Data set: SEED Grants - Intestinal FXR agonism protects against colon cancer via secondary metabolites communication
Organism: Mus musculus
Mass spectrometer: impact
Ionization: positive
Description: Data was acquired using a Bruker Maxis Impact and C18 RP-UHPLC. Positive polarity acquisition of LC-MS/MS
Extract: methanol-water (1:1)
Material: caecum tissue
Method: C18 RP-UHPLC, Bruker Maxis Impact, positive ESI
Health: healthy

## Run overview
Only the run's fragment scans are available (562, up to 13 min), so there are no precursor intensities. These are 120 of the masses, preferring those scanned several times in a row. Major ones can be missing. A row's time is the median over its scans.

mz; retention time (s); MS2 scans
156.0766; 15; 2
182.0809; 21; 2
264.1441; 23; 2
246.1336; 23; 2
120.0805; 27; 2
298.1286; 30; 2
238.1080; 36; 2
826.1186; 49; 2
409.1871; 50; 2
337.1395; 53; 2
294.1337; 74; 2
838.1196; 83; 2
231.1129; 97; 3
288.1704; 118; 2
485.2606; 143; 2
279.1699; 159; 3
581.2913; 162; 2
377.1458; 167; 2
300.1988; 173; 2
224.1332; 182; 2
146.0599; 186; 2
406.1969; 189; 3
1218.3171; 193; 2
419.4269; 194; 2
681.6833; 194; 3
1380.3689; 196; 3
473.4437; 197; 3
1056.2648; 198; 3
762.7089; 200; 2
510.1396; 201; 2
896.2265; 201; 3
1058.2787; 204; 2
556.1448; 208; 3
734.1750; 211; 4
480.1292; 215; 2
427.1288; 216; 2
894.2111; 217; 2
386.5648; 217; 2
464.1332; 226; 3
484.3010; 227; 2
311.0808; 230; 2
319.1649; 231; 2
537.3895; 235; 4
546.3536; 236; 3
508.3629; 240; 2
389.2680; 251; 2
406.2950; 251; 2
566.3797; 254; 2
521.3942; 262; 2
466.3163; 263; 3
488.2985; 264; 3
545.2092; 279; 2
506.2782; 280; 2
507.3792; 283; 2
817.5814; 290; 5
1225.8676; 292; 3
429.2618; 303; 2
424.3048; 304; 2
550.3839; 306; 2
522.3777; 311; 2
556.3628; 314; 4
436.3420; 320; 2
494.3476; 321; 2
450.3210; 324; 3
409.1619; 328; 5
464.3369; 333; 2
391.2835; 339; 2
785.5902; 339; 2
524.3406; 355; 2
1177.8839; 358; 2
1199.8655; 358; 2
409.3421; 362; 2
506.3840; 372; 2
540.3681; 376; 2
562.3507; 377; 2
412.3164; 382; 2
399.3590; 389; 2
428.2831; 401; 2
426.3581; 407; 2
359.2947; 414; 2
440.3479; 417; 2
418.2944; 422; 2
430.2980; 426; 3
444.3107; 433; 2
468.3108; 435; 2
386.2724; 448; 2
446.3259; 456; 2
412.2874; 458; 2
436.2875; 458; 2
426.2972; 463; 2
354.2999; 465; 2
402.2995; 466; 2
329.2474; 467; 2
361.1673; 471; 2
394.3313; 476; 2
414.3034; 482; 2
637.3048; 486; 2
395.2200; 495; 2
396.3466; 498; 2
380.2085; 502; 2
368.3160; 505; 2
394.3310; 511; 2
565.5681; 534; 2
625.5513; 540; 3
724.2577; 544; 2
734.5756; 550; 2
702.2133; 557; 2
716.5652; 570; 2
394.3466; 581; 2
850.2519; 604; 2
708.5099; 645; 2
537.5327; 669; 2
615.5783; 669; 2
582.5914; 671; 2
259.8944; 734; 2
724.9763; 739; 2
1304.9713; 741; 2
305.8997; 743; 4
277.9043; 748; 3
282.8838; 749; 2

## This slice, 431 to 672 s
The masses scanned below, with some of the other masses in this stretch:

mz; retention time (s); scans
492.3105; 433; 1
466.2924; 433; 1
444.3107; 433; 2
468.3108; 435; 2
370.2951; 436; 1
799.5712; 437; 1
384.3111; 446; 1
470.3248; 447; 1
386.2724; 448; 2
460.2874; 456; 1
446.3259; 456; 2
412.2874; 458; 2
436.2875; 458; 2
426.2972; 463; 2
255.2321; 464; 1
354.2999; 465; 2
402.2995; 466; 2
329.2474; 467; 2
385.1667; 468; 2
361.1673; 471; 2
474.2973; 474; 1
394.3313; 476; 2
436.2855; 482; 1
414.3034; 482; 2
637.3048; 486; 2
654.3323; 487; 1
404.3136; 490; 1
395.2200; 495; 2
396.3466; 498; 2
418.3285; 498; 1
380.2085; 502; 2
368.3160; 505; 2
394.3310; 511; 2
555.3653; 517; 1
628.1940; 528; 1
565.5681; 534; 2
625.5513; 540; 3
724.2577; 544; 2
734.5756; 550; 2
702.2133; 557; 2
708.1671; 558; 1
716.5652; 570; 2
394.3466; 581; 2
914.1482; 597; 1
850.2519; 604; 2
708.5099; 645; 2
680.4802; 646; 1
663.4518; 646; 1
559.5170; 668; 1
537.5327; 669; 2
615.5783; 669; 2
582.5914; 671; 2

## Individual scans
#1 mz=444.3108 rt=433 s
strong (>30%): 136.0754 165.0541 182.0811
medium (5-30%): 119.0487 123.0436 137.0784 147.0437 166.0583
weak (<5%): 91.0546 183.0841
C27H41NO4, seen as [M+H]+: FA 18:2 amide of tyrosine. Compound class: N-acyl amide.

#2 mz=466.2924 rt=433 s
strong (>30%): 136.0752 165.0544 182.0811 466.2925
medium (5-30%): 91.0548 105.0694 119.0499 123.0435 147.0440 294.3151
Comes out with scan 1, and together they fit one molecule, C27H41NO4, as [M+H]+ there and [M+Na]+ here. From this scan alone: Probably FA 20:5 amide of tyrosine, C29H39NO4, as [M+H]+. (p = 0.73)

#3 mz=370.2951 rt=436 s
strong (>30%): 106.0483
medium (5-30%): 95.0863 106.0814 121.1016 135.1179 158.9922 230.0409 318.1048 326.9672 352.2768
Ion formula C21H40NO4+; adduct and structure open. Much of the strong signal is not assigned to this ion.

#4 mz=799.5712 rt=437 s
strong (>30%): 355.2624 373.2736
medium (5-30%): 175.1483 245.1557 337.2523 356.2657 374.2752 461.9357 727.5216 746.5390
[M+H]+ of C48H78O9; a weak lead is CC(CCC(=O)OC1CCC2(C)C(C1)CC(O)C1C2CC(O)C2(C)C(C(C)CCC(=O)O)CCC12)C1CCC2C3C(O)CC4CC(O)CCC4(C)C3CC(O)C12C or something close to it. (p = 0.50).
Structure candidates for C48H78O9 [M+H]+, most likely first:
CC(CCC(=O)OC1CCC2(C)C(C1)CC(O)C1C2CC(O)C2(C)C(C(C)CCC(=O)O)CCC12)C1CCC2C3C(O)CC4CC(O)CCC4(C)C3CC(O)C12C: 21%
not listed: 79%

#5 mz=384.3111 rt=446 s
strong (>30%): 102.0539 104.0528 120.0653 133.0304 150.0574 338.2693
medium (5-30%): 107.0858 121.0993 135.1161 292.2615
Neutral losses: C2H6O to 338.2693. Ion formula C22H42NO4+; adduct and structure open. A better scan would help confirm this. Much of the strong signal is not assigned to this ion.

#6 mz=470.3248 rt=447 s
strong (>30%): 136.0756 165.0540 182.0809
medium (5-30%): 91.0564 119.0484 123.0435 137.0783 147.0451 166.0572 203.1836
Likely formula C29H43NO4 ([M+H]+, ion C29H44NO4+). (p = 0.90) Likely class: Carboxylic acids and derivatives. A better scan would help confirm this.

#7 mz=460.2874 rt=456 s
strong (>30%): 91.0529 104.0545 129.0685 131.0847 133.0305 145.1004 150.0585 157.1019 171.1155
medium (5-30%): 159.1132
A weak lead: FA 22:6 amide of methionine, C27H41NO3S, [M+H]+. (p = 0.83)

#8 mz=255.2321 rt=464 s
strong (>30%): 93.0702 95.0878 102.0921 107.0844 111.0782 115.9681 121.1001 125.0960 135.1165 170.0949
Best ion formula, uncertain: C16H31O2+. Much of the strong signal is not assigned to this ion.

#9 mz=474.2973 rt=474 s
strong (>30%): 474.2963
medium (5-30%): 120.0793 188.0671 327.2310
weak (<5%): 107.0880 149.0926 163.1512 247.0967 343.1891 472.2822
Probably FA 20:4 amide of phenylalanine, C29H41NO3, as [M+Na]+. This ion alone may not settle the call. (p = 0.87)

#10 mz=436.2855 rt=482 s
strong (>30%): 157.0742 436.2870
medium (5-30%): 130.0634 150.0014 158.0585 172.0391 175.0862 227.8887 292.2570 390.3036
Best ion formula, uncertain: C23H43NNaO3S+. A better scan would help confirm this.

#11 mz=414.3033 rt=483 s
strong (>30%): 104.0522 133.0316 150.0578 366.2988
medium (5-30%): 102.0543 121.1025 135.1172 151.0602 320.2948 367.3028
[M+H]+ of FA 18:1 amide of methionine, C23H43NO3S; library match, given at the level the spectrum supports. Compound class: N-acyl amide.

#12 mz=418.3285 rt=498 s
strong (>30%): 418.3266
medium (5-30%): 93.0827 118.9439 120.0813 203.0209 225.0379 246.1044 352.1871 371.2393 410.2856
Ion formula C24H45NNaO3+; adduct and structure open. This ion alone may not settle the call.

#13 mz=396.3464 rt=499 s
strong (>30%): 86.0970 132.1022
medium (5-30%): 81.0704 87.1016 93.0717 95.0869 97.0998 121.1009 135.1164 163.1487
[M+H]+ of FA 18:1 amide of leucine, C24H45NO3; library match, given at the level the spectrum supports. Double-bond position and branching are not determined. Belongs to N-acyl amide.

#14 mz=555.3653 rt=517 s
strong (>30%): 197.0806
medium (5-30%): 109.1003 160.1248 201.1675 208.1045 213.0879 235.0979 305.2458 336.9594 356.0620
Best ion formula, uncertain: C34H51O6+. A better scan would help confirm this. (p = 0.82)

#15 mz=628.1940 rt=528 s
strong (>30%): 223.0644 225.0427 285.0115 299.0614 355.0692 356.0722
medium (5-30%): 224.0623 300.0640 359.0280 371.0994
Likely siloxane background ion. (p = 0.95)

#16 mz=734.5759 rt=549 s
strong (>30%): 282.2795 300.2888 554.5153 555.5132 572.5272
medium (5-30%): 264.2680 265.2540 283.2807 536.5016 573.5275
Ion formula C40H80NO10+; adduct and structure open.

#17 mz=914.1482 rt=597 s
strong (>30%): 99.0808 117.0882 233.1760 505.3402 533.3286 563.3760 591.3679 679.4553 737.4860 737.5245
Fragments with one fitting formula: 99.0808 C6H11O+. No formula scored well. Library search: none.

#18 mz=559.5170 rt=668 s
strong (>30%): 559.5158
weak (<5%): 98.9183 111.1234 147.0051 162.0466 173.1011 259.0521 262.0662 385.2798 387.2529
Best ion formula, uncertain: C34H68N2NaO2+. This ion alone may not settle the call.

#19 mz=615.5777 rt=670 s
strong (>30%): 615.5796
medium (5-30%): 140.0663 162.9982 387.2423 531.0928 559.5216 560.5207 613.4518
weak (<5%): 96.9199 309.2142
Ion formula C38H76N2NaO2+; adduct and structure open. This ion alone may not settle the call.

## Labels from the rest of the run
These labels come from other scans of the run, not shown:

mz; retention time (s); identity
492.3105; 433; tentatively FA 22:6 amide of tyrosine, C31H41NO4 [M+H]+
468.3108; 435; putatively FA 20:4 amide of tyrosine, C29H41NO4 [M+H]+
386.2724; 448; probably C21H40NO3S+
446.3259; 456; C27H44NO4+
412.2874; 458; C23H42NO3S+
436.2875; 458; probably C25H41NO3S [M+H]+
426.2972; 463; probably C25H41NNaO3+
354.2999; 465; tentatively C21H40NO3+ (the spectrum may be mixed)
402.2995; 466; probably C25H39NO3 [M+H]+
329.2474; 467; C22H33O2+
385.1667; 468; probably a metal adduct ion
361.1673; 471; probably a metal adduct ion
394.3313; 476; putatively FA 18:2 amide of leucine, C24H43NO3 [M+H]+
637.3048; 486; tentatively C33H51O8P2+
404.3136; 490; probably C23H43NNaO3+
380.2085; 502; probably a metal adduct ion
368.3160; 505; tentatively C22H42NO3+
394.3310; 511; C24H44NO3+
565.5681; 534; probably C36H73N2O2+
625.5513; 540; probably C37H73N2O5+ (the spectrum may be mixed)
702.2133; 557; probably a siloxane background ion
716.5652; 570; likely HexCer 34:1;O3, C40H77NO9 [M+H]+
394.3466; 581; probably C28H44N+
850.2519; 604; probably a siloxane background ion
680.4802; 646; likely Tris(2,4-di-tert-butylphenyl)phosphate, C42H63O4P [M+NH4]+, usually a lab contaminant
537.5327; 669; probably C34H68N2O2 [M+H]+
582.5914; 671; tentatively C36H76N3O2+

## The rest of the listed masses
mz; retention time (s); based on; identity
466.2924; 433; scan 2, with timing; likely FA 20:5 amide of tyrosine, C29H39NO4 [M+H]+, though it may just be [M+Na]+ of the molecule that gives 444.3107 (putatively FA 18:2 amide of tyrosine)
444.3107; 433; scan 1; putatively FA 18:2 amide of tyrosine, C27H41NO4 [M+H]+
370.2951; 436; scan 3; probably C21H40NO4+ (the spectrum may be mixed)
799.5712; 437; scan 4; tentatively CC(CCC(=O)OC1CCC2(C)C(C1)CC(O)C1C2CC(O)C2(C)C(C(C)CCC(=O)O)CCC12)C1CCC2C3C(O)CC4CC(O)CCC4(C)C3CC(O)C12C or an isomer, C48H78O9 [M+H]+
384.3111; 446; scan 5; probably C22H42NO4+ (the spectrum may be mixed)
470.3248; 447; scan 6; probably C29H43NO4 [M+H]+
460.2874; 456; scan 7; tentatively FA 22:6 amide of methionine, C27H41NO3S [M+H]+
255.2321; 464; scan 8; tentatively C16H31O2+ (the spectrum may be mixed)
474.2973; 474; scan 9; likely FA 20:4 amide of phenylalanine, C29H41NO3 [M+Na]+
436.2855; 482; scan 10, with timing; probably [M+Na]+ of the molecule that gives 414.3034 (putatively FA 18:1 amide of methionine)
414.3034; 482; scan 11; putatively FA 18:1 amide of methionine, C23H43NO3S [M+H]+
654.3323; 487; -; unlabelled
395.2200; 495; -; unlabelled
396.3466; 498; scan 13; putatively FA 18:1 amide of leucine, C24H45NO3 [M+H]+
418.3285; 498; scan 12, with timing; probably [M+Na]+ of the molecule that gives 396.3466 (putatively FA 18:1 amide of leucine)
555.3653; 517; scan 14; tentatively C34H51O6+
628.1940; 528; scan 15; probably a siloxane background ion
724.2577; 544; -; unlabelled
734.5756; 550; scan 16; probably C40H80NO10+
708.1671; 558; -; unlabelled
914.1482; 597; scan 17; unlabelled
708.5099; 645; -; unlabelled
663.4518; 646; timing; probably [M+H]+ of the molecule that gives 680.4802 (likely Tris(2,4-di-tert-butylphenyl)phosphate), usually a lab contaminant
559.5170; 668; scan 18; tentatively C34H68N2NaO2+
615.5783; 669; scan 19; probably C38H76N2NaO2+

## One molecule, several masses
- At 482 s, 2 masses probably come from one molecule, putatively FA 18:1 amide of methionine (C23H43NO3S): 414.3034 [M+H]+ and 436.2855 [M+Na]+.
- At 498 s, 2 masses probably come from one molecule, putatively FA 18:1 amide of leucine (C24H45NO3): 396.3466 [M+H]+ and 418.3285 [M+Na]+.
- At 646 s, 2 masses probably come from one molecule, likely Tris(2,4-di-tert-butylphenyl)phosphate (C42H63O4P), usually a lab contaminant: 680.4802 [M+NH4]+ and 663.4518 [M+H]+.